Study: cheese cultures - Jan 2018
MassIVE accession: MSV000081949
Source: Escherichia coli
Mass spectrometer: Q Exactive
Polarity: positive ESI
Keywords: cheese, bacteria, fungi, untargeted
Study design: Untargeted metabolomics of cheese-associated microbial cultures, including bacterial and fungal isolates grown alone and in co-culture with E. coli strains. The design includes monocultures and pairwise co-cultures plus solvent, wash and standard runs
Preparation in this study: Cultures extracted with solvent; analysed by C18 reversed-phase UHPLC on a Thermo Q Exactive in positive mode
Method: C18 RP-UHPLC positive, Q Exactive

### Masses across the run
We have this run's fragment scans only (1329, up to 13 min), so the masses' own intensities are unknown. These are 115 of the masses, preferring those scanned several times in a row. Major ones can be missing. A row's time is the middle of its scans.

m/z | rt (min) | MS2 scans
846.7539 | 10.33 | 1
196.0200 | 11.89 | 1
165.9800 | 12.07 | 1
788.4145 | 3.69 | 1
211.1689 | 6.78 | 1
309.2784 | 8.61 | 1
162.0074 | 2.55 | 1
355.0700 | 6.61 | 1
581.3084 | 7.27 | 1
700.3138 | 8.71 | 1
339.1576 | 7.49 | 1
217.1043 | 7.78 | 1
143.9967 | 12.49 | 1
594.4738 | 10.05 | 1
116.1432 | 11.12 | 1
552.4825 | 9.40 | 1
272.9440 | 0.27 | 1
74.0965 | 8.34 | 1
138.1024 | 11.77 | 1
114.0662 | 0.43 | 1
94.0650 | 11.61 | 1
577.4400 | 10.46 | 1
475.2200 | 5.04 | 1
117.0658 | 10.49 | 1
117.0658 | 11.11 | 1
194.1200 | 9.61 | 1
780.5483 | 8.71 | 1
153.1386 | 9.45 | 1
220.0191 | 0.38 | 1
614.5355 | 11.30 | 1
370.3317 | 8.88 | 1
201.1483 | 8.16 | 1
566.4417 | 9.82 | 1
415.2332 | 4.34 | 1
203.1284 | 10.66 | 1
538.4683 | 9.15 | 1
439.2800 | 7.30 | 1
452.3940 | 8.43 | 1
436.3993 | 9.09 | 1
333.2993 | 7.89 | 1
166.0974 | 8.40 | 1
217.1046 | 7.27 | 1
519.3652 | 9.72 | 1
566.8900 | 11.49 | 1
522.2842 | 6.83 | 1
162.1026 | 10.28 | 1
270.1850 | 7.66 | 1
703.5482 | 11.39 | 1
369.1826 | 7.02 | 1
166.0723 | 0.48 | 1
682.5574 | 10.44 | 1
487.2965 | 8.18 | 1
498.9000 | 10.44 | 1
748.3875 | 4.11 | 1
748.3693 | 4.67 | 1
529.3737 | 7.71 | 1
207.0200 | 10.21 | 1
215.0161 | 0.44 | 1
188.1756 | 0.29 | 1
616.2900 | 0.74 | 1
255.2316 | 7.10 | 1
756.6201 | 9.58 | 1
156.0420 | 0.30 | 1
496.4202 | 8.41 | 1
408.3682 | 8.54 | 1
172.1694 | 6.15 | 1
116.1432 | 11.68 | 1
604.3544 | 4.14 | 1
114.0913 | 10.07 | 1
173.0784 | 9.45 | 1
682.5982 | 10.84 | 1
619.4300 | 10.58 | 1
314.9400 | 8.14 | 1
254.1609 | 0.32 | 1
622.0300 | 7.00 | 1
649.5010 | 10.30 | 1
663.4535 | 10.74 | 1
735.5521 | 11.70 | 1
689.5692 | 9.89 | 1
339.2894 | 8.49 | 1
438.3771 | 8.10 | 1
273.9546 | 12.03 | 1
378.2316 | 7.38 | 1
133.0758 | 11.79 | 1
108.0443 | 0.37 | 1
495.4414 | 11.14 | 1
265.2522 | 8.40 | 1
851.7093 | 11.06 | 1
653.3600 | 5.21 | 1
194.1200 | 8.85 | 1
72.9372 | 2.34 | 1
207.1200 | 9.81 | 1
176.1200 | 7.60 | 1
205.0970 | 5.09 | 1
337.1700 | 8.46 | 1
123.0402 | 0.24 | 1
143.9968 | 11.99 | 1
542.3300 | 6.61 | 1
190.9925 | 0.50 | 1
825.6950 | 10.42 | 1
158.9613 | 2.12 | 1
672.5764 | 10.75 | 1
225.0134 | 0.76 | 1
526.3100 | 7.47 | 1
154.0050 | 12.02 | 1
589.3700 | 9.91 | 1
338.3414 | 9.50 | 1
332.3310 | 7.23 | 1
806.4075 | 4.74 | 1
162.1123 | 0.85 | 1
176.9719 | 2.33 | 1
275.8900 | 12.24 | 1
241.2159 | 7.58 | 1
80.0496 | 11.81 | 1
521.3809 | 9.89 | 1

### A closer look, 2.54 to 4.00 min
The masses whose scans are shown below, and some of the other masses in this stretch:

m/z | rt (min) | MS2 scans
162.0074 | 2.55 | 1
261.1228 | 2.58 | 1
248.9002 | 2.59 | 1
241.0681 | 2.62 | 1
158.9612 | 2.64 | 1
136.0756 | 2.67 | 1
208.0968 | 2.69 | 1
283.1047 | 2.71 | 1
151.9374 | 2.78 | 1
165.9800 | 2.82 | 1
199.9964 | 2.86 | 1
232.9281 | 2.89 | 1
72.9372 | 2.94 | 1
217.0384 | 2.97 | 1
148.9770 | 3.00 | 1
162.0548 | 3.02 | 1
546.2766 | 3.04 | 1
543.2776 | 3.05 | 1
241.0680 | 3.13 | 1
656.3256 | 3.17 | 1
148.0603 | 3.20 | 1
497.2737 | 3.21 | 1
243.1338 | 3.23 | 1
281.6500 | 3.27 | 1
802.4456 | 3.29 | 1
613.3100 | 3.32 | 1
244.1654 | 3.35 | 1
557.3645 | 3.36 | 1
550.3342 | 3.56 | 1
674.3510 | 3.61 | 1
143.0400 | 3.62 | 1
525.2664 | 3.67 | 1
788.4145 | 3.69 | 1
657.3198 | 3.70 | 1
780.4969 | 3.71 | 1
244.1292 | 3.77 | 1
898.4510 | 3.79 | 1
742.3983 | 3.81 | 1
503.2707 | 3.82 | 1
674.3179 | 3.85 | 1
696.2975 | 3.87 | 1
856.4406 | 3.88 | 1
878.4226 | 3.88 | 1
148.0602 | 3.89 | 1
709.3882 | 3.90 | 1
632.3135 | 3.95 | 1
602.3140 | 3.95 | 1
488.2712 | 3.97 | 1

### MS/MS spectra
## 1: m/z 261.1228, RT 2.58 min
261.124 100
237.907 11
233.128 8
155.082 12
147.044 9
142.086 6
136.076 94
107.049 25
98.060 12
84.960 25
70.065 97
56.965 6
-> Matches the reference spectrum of cyclo(tyrosyl-prolyl). Formula C14H16N2O3, ion [M+H]+, structure O=C1C(Cc2ccc(O)cc2)N=C(O)C2CCCN12. Compound class: Carboxylic acids and derivatives.
Peaks:
70.065: C4H8N+ pyrrolinium (proline/pyrrolidine immonium)
98.060: C5H8NO+ (loss of C9H9NO2)
107.049: C7H7O+ hydroxybenzyl
136.076: C8H10NO+ tyrosine immonium
147.044: C9H7O2+ (loss of C5H10N2O)
155.082: C7H11N2O2+ from *C1N=C(O)C2CCCN2C1=O
233.128: C13H17N2O2+ (loss of CO)
261.124: C14H17N2O3+ precursor

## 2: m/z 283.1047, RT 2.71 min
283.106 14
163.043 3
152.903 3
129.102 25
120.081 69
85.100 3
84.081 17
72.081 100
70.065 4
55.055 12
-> Likely cyclo(tyrosyl-prolyl), O=C1NC(Cc2ccc(O)cc2)C(=O)N2CCCC12 or a close isomer (C14H16N2O3, [M+Na]+). Estimated probability 0.75. Likely class: Carboxylic acids and derivatives. Another ion of the same compound would help confirm this.
Peaks:
55.055: C4H7+
70.065: C4H8N+
72.081: C4H10N+
84.081: C5H10N+ (loss of C9H6NNaO3)
120.081: C8H10N+ (loss of C6H6NNaO3)
129.102: C6H13N2O+ (loss of C8H3NaO2)
283.106: C14H16N2NaO3+ precursor

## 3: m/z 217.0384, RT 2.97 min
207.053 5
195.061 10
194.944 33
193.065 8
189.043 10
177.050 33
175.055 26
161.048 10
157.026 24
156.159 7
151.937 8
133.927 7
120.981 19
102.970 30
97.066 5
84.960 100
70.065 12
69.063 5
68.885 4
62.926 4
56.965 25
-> Likely calcium adduct ion: CaC7H13O5+. Estimated probability 0.56.

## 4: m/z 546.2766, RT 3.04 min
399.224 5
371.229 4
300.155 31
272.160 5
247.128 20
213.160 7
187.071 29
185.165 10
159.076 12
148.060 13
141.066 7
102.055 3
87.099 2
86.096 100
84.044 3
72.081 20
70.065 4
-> C23H40N5O10+; most likely C23H39N5O10 as [M+H]+. No structure assigned. Estimated probability 0.98. Likely class: Carboxylic acids and derivatives.
Candidates for C23H39N5O10 [M+H]+, with the chance of each:
CCC(C)C(NC(=O)C(CCC(=O)O)NC(=O)CN)C(=O)NC(C(=O)NC(CCC(=O)O)C(=O)O)C(C)C (in silico), p=13%
other, p=87%
Peaks:
72.081: C4H10N+
86.096: C5H12N+
141.066: C6H9N2O2+
148.060: C5H10NO4+
159.076: C6H11N2O3+
185.165: C10H21N2O+
187.071: C7H11N2O4+
213.160: C11H21N2O2+
247.128: C10H19N2O5+
272.160: C12H22N3O4+
300.155: C13H22N3O5+

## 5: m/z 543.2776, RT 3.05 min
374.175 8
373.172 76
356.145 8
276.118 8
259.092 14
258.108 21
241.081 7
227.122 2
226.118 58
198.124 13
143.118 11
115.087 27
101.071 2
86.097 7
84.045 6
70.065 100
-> C23H39N6O9+; most likely C23H38N6O9 as [M+H]+. No structure assigned. Estimated probability 1.00.
Candidates for C23H38N6O9 [M+H]+, with the chance of each:
CCC(C)C(NC(=O)CN)C(=O)N1CCCC1C(=O)NC(CCC(N)=O)C(=O)NC(CCC(=O)O)C(=O)O (in silico), p=10%
CC(C)CC(NC(=O)CN)C(=O)N1CCCC1C(=O)NC(CCC(N)=O)C(=O)NC(CCC(=O)O)C(=O)O (in silico), p=7%
other, p=83%
Peaks:
70.065: C4H8N+
84.045: C4H6NO+
86.097: C5H12N+
115.087: C5H11N2O+
143.118: C7H15N2O+
198.124: C9H16N3O2+
226.118: C10H16N3O3+
241.081: C10H13N2O5+
258.108: C10H16N3O5+
259.092: C10H15N2O6+
276.118: C10H18N3O6+
356.145: C15H22N3O7+ (loss of C8H17N3O2)
373.172: C15H25N4O7+ (loss of C8H14N2O2)

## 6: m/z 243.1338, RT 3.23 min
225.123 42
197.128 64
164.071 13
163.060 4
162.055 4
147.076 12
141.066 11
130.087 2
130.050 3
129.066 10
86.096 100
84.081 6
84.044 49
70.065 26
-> C11H19N2O4+; most likely C11H18N2O4 as [M+H]+. No structure assigned. Estimated probability 0.82. Likely class: Carboxylic acids and derivatives.
Candidates for C11H18N2O4 [M+H]+, with the chance of each:
3-(5-butan-2-yl-3,6-dioxopiperazin-2-yl)propanoic acid, CCC(C)C1NC(=O)C(CCC(=O)O)NC1=O, p=4%
PyroglutamylIsoleucine, CCC(C)C(NC(=O)C1CCC(=O)N1)C(=O)O, p=4%
Pyroglutamylleucine, CC(C)CC(NC(=O)C1CCC(=O)N1)C(=O)O, p=4%
other, p=88%
Peaks:
70.065: C4H8N+ (loss of C7H11NO4)
84.044: C4H6NO+ (loss of C7H13NO3)
84.081: C5H10N+ (loss of C6H9NO4)
86.096: C5H12N+ (loss of C6H7NO4)
129.066: C5H9N2O2+ (loss of C6H10O2)
141.066: C6H9N2O2+ (loss of C5H10O2)
147.076: C5H11N2O3+ (loss of C6H8O)
164.071: C9H10NO2+
197.128: C10H17N2O2+ (loss of CH2O2)
225.123: C11H17N2O3+ (loss of H2O)

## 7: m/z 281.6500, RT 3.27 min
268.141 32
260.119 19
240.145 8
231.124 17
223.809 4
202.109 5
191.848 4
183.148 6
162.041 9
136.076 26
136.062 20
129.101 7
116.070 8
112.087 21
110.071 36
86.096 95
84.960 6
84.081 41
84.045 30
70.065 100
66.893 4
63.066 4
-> Small ions: 70.065 C4H8N+. Possible markers: 70.065 (proline immonium). Formula: undetermined. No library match.

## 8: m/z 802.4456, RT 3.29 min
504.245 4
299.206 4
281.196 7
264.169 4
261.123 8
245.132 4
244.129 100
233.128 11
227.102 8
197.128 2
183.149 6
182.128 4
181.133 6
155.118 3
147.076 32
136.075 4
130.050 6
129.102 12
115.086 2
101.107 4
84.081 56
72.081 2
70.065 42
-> Likely CC(NC(=O)C(N)CCCCN)C(=O)NC(C(=O)N1CCCC1C(=O)NC(Cc1ccc(O)cc1)C(=O)N1CCCC1C(=O)NC(CCC(N)=O)C(=O)O)C(C)C or a close isomer (C38H59N9O10, [M+H]+). Estimated probability 0.71. Likely class: Carboxylic acids and derivatives.
Peaks:
70.065: C4H8N+
84.081: C5H10N+
129.102: C6H13N2O+
130.050: C5H8NO3+
136.075: C8H10NO+
147.076: C5H11N2O3+
181.133: C10H17N2O+
183.149: C10H19N2O+
227.102: C10H15N2O4+
233.128: C13H17N2O2+
244.129: C10H18N3O4+
261.123: C14H17N2O3+
504.245: C24H34N5O7+

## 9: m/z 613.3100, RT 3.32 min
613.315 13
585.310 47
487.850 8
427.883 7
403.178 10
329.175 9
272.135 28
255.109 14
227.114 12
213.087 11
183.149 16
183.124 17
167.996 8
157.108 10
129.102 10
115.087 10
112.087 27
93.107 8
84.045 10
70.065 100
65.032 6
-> Small ions: 157.108 C6H13N4O+, 115.087 C5H11N2O+, 112.087 C5H10N3+, 84.045 C4H6NO+, 70.065 C4H8N+. Possible markers: 70.065 (proline immonium). Formula: undetermined. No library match.

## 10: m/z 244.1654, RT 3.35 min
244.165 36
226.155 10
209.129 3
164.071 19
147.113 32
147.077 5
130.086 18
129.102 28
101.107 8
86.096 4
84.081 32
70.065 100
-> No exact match. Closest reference: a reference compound, CCCC=CC(=O)NC(CCCCN)C(=O)O ([M+H]+ 243.1703), shifted by +0.9952 (+N -CH). Formula C11H21N3O3, [M+H]+. Treat the relationship as a lead only.
Peaks:
70.065: C4H8N+ (loss of C7H14N2O3)
84.081: C5H10N+ (loss of C6H12N2O3)
86.096: C5H12N+ (loss of C6H10N2O3)
101.107: C5H13N2+ (loss of C6H9NO3)
129.102: C6H13N2O+ (loss of C5H9NO2)
130.086: C6H12NO2+ (loss of C5H10N2O)
147.113: C6H15N2O2+ (loss of C5H7NO)
226.155: C11H20N3O2+ (loss of H2O)
244.165: C11H22N3O3+ precursor

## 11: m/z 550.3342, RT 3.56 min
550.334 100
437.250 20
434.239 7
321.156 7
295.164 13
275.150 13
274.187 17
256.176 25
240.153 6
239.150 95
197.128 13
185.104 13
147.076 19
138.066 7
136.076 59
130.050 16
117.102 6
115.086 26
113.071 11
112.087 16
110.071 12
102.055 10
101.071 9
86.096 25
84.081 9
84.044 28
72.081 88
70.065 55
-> C26H44N7O6+; most likely C26H43N7O6 as [M+H]+. No structure assigned. Estimated probability 0.98. Likely class: Polypeptides.
Candidates for C26H43N7O6 [M+H]+, with the chance of each:
CC(C)CC(NC(=O)C(Cc1ccc(O)cc1)NC(=O)C(CCCN=C(N)N)NC(=O)C(N)C(C)C)C(=O)O, p=12%
CCC(C)C(NC(=O)C(Cc1ccc(O)cc1)NC(=O)C(CCCNC(=N)N)NC(=O)C(N)C(C)C)C(=O)O (in silico), p=3%
other, p=85%
Peaks:
70.065: C4H8N+
72.081: C4H10N+
84.044: C4H6NO+
84.081: C5H10N+
86.096: C5H12N+
101.071: C4H9N2O+
102.055: C4H8NO2+
110.071: C5H8N3+
112.087: C5H10N3+
113.071: C5H9N2O+
115.086: C5H11N2O+
117.102: C5H13N2O+
130.050: C5H8NO3+
136.076: C8H10NO+
138.066: C6H8N3O+
147.076: C5H11N2O3+
185.104: C7H13N4O2+
197.128: C10H17N2O2+
256.176: C11H22N5O2+
274.187: C11H24N5O3+
295.164: C15H23N2O4+
321.156: C15H21N4O4+
434.239: C21H32N5O5+ (loss of C5H12N2O)
437.250: C20H33N6O5+ (loss of C6H11NO)
550.334: C26H44N7O6+ precursor

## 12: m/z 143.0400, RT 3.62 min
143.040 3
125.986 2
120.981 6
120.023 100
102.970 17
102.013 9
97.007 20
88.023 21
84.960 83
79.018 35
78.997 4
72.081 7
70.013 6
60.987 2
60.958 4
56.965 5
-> Formula: undetermined. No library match.

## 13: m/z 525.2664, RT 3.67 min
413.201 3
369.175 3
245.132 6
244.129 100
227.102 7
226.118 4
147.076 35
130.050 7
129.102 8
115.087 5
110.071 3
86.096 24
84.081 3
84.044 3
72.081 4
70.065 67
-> C23H37N6O8+; most likely C23H36N6O8 as [M+H]+. No structure assigned. Estimated probability 0.93. Likely class: Polypeptides.
Candidates for C23H36N6O8 [M+H]+, with the chance of each:
CC(C)CC(NC(=O)CNC(=O)C1CCC(=O)N1)C(=O)N1CCCC1C(=O)NC(CCC(N)=O)C(=O)O (in silico), p=9%
CCC(C)C(NC(=O)CNC(=O)C1CCC(=O)N1)C(=O)N1CCCC1C(=O)NC(CCC(N)=O)C(=O)O (in silico), p=4%
other, p=87%
Peaks:
70.065: C4H8N+
72.081: C4H10N+
86.096: C5H12N+
115.087: C5H11N2O+
129.102: C6H13N2O+
130.050: C5H8NO3+
147.076: C5H11N2O3+
227.102: C10H15N2O4+
244.129: C10H18N3O4+

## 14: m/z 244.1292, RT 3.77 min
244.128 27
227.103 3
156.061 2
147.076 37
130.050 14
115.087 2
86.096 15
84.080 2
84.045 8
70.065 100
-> Composition C10H18N3O4+; not identified further. Estimated probability 1.00. Likely class: Carboxylic acids and derivatives.
Peaks:
70.065: C4H8N+ (loss of C6H10N2O4)
84.045: C4H6NO+ (loss of C6H12N2O3)
86.096: C5H12N+ (loss of C5H6N2O4)
130.050: C5H8NO3+ (loss of C5H10N2O)
147.076: C5H11N2O3+ (loss of C5H7NO)
244.128: C10H18N3O4+ precursor

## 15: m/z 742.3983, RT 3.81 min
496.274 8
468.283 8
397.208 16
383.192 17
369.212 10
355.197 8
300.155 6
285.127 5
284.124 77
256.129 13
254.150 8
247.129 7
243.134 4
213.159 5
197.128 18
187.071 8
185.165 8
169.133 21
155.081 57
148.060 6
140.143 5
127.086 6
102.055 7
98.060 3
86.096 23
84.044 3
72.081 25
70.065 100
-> C33H56N7O12+; most likely C33H55N7O12 as [M+H]+. No structure assigned. Estimated probability 0.97.
Candidates for C33H55N7O12 [M+H]+, with the chance of each:
CCC(C)C(NC(=O)C(CCC(=O)O)NC(=O)CNC(=O)C1CCCN1C(=O)C(N)C(C)C)C(=O)NC(C(=O)NC(CCC(=O)O)C(=O)O)C(C)C, p=43%
CC(C)CC(NC(=O)C(CCC(=O)O)NC(=O)CNC(=O)C1CCCN1C(=O)C(N)C(C)C)C(=O)NC(C(=O)NC(CCC(=O)O)C(=O)O)C(C)C (in silico), p=3%
other, p=54%
Peaks:
70.065: C4H8N+
72.081: C4H10N+
86.096: C5H12N+
102.055: C4H8NO2+
127.086: C6H11N2O+
140.143: C9H18N+
148.060: C5H10NO4+
155.081: C7H11N2O2+
169.133: C9H17N2O+
185.165: C10H21N2O+
187.071: C7H11N2O4+
197.128: C10H17N2O2+
213.159: C11H21N2O2+
243.134: C11H19N2O4+
247.129: C10H19N2O5+
254.150: C12H20N3O3+
256.129: C11H18N3O4+
284.124: C12H18N3O5+
300.155: C13H22N3O5+
468.283: C22H38N5O6+

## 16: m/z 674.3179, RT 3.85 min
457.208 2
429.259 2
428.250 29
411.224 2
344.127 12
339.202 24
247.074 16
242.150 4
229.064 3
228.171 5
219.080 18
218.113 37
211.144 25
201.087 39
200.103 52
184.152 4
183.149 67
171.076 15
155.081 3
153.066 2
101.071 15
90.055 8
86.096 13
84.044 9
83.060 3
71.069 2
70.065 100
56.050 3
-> C28H48N7O10S+; most likely C28H47N7O10S as [M+H]+. No structure assigned. Estimated probability 0.98. Likely class: Polypeptides.
Peaks:
70.065: C4H8N+
84.044: C4H6NO+
86.096: C5H12N+
90.055: C3H8NO2+
101.071: C4H9N2O+
171.076: C7H11N2O3+
183.149: C10H19N2O+
200.103: C8H14N3O3+
201.087: C8H13N2O4+
211.144: C11H19N2O2+
218.113: C8H16N3O4+
228.171: C11H22N3O2+
242.150: C11H20N3O3+

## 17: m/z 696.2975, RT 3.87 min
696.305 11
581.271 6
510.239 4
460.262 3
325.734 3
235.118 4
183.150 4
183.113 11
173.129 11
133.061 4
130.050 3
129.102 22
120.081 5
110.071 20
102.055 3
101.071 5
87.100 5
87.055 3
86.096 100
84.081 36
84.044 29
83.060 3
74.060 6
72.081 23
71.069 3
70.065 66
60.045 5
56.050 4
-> Elutes with scan 16, and together they fit one molecule, C28H47N7O10S, as [M+H]+ there and [M+Na]+ here. So this ion is probably C28H47N7NaO10S+.
Peaks:
56.050: C3H6N+
60.045: C2H6NO+
70.065: C4H8N+
72.081: C4H10N+
74.060: C3H8NO+
84.044: C4H6NO+
84.081: C5H10N+
86.096: C5H12N+
101.071: C4H9N2O+
110.071: C5H8N3+
120.081: C8H10N+
129.102: C6H13N2O+
183.113: C9H15N2O2+
183.150: C10H19N2O+
696.305: C28H47N7NaO10S+ precursor

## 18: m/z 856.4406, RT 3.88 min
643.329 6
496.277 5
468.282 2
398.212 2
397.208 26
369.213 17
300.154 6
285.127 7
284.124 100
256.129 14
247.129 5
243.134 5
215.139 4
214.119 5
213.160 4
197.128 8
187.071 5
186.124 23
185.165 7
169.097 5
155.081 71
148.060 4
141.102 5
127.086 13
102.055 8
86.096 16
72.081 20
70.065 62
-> C37H62N9O14+; most likely C37H61N9O14 as [M+H]+. No structure assigned. Estimated probability 0.98. Likely class: Carboxylic acids and derivatives.
Peaks:
70.065: C4H8N+
72.081: C4H10N+
86.096: C5H12N+
102.055: C4H8NO2+
127.086: C6H11N2O+
141.102: C7H13N2O+
148.060: C5H10NO4+
155.081: C7H11N2O2+
169.097: C8H13N2O2+
185.165: C10H21N2O+
186.124: C8H16N3O2+
187.071: C7H11N2O4+
197.128: C10H17N2O2+
214.119: C9H16N3O3+
215.139: C10H19N2O3+
243.134: C11H19N2O4+
247.129: C10H19N2O5+
256.129: C11H18N3O4+
284.124: C12H18N3O5+
300.154: C13H22N3O5+
643.329: C28H47N6O11+

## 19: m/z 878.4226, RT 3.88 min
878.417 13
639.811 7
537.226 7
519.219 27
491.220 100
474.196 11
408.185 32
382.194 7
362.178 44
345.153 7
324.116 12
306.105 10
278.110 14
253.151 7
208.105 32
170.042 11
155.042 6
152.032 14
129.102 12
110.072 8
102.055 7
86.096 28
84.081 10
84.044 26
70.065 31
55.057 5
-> Elutes with scan 18, and together they fit one molecule, C37H61N9O14, as [M+H]+ there and [M+Na]+ here. So this ion is probably C37H61N9NaO14+.
Peaks:
70.065: C4H8N+
84.044: C4H6NO+
84.081: C5H10N+
86.096: C5H12N+
102.055: C4H8NO2+
110.072: C5H8N3+
129.102: C6H13N2O+
878.417: C37H61N9NaO14+ precursor

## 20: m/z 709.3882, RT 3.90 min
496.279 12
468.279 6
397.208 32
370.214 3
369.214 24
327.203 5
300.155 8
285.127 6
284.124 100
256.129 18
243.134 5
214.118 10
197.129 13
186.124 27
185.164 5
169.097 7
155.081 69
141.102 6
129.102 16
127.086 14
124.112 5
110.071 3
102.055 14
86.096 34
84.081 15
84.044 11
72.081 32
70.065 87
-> C32H53N8O10+; most likely C32H52N8O10 as [M+H]+. No structure assigned. Estimated probability 0.99. Likely class: Carboxylic acids and derivatives.
Peaks:
70.065: C4H8N+
72.081: C4H10N+
84.044: C4H6NO+
84.081: C5H10N+
86.096: C5H12N+
102.055: C4H8NO2+
124.112: C8H14N+
127.086: C6H11N2O+
129.102: C6H13N2O+
141.102: C7H13N2O+
155.081: C7H11N2O2+
169.097: C8H13N2O2+
185.164: C10H21N2O+
186.124: C8H16N3O2+
197.129: C10H17N2O2+
214.118: C9H16N3O3+
243.134: C11H19N2O4+
256.129: C11H18N3O4+
284.124: C12H18N3O5+
496.279: C28H38N3O5+

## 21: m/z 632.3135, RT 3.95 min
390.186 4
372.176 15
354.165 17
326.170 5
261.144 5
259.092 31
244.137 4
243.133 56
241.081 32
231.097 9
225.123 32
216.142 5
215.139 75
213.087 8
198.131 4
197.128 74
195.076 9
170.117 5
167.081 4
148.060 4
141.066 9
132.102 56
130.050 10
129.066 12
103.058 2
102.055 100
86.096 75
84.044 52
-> C27H46N5O12+; most likely C27H45N5O12 as [M+H]+. No structure assigned. Estimated probability 0.99. Likely class: Carboxylic acids and derivatives.
Peaks:
84.044: C4H6NO+
86.096: C5H12N+
102.055: C4H8NO2+
129.066: C5H9N2O2+
130.050: C5H8NO3+
132.102: C6H14NO2+
141.066: C6H9N2O2+
148.060: C5H10NO4+
170.117: C9H16NO2+
195.076: C9H11N2O3+
197.128: C10H17N2O2+
213.087: C9H13N2O4+
215.139: C10H19N2O3+
225.123: C11H17N2O3+
231.097: C9H15N2O5+
241.081: C10H13N2O5+
243.133: C11H19N2O4+
259.092: C10H15N2O6+
261.144: C11H21N2O5+
326.170: C15H24N3O5+
354.165: C16H24N3O6+
372.176: C16H26N3O7+

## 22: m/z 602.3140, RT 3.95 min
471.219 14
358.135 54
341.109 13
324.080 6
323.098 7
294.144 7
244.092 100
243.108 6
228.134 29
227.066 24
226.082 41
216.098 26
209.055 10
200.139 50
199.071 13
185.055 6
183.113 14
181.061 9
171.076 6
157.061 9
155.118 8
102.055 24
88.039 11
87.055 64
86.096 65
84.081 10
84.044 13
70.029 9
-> C25H44N7O10+; most likely C25H43N7O10 as [M+H]+. No structure assigned. Estimated probability 1.00.
Peaks:
70.029: C3H4NO+
84.044: C4H6NO+
84.081: C5H10N+
86.096: C5H12N+
87.055: C3H7N2O+
88.039: C3H6NO2+
102.055: C4H8NO2+
155.118: C8H15N2O+
157.061: C6H9N2O3+
171.076: C7H11N2O3+
181.061: C8H9N2O3+
183.113: C9H15N2O2+
185.055: C7H9N2O4+
199.071: C8H11N2O4+
200.139: C9H18N3O2+
209.055: C9H9N2O4+
216.098: C8H14N3O4+
226.082: C9H12N3O4+
227.066: C9H11N2O5+
228.134: C10H18N3O3+
244.092: C9H14N3O5+
294.144: C14H20N3O4+
341.109: C13H17N4O7+
358.135: C13H20N5O7+
471.219: C19H31N6O8+ (loss of C6H13NO2)

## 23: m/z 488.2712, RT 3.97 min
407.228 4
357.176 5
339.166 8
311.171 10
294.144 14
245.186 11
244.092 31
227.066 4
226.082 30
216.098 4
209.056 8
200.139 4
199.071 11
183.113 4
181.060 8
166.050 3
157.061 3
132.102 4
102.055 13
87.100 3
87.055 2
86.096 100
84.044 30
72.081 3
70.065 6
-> C21H38N5O8+; most likely C21H37N5O8 as [M+H]+. No structure assigned. Estimated probability 1.00. Likely class: Polypeptides.
Peaks:
70.065: C4H8N+
84.044: C4H6NO+
86.096: C5H12N+
102.055: C4H8NO2+
132.102: C6H14NO2+
181.060: C8H9N2O3+
183.113: C9H15N2O2+
199.071: C8H11N2O4+
209.056: C9H9N2O4+
216.098: C8H14N3O4+
226.082: C9H12N3O4+
227.066: C9H11N2O5+
244.092: C9H14N3O5+
245.186: C12H25N2O3+
294.144: C14H20N3O4+ (loss of C7H18N2O4)
339.166: C15H23N4O5+ (loss of C6H15NO3)
357.176: C15H25N4O6+ (loss of C6H13NO2)

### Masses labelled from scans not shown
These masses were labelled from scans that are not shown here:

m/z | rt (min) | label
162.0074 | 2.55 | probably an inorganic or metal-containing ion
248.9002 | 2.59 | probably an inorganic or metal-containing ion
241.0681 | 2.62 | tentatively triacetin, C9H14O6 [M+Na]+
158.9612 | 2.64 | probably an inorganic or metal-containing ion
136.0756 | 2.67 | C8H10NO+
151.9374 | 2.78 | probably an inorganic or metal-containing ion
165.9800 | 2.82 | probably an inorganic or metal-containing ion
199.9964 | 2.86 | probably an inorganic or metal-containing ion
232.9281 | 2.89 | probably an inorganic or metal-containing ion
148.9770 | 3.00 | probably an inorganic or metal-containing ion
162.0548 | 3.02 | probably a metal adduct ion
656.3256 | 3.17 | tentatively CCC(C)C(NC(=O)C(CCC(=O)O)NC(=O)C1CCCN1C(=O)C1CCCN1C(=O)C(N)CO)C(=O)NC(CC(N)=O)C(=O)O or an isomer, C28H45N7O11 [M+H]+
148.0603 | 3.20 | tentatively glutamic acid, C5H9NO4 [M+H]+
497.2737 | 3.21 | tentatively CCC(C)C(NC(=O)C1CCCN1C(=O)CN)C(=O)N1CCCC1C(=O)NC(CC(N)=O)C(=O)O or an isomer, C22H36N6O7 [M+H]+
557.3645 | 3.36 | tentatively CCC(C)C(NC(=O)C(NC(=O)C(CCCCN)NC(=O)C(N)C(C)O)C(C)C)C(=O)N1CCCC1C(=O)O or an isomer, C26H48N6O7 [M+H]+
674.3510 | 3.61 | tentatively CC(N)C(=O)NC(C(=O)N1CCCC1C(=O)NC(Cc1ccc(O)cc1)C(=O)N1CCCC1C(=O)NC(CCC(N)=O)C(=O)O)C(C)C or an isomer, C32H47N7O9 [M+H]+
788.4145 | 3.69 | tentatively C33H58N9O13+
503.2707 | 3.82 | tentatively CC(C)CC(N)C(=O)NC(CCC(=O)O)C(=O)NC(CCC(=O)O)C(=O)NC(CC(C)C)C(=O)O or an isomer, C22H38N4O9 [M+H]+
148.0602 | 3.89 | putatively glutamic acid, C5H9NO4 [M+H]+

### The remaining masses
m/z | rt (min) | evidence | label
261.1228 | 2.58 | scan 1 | putatively cyclo(tyrosyl-prolyl), C14H16N2O3 [M+H]+
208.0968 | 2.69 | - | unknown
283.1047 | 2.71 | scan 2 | likely cyclo(tyrosyl-prolyl) or an isomer, C14H16N2O3 [M+Na]+
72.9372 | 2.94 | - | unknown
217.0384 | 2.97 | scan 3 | probably a calcium adduct ion
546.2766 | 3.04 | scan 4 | probably C23H39N5O10 [M+H]+
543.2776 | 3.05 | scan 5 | probably C23H38N6O9 [M+H]+
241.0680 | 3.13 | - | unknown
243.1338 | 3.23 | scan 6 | probably C11H18N2O4 [M+H]+
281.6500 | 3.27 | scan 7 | unknown
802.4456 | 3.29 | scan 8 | likely CC(NC(=O)C(N)CCCCN)C(=O)NC(C(=O)N1CCCC1C(=O)NC(Cc1ccc(O)cc1)C(=O)N1CCCC1C(=O)NC(CCC(N)=O)C(=O)O)C(C)C or an isomer, C38H59N9O10 [M+H]+
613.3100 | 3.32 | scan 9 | unknown
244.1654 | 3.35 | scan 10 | probably C11H21N3O3 [M+H]+
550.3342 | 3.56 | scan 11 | probably C26H43N7O6 [M+H]+
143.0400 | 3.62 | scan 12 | unknown
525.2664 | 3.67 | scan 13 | probably C23H36N6O8 [M+H]+
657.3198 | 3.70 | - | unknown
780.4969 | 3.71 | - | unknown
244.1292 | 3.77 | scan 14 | C10H18N3O4+
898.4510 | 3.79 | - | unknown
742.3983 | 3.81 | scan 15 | probably C33H55N7O12 [M+H]+
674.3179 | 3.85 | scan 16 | probably C28H47N7O10S [M+H]+
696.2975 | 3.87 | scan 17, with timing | probably [M+Na]+ of the molecule that gives 674.3179 (C28H47N7O10S)
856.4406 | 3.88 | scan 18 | probably C37H61N9O14 [M+H]+
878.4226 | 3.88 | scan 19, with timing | probably [M+Na]+ of the molecule that gives 856.4406 (C37H61N9O14)
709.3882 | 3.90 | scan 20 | probably C32H52N8O10 [M+H]+
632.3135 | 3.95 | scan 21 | probably C27H45N5O12 [M+H]+
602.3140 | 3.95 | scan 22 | probably C25H43N7O10 [M+H]+
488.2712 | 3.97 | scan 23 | probably C21H37N5O8 [M+H]+

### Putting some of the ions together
- At 3.85 min, 2 masses probably come from one molecule, C28H47N7O10S: 674.3179 [M+H]+ and 696.2975 [M+Na]+.
- At 3.88 min, 2 masses probably come from one molecule, C37H61N9O14: 856.4406 [M+H]+ and 878.4226 [M+Na]+.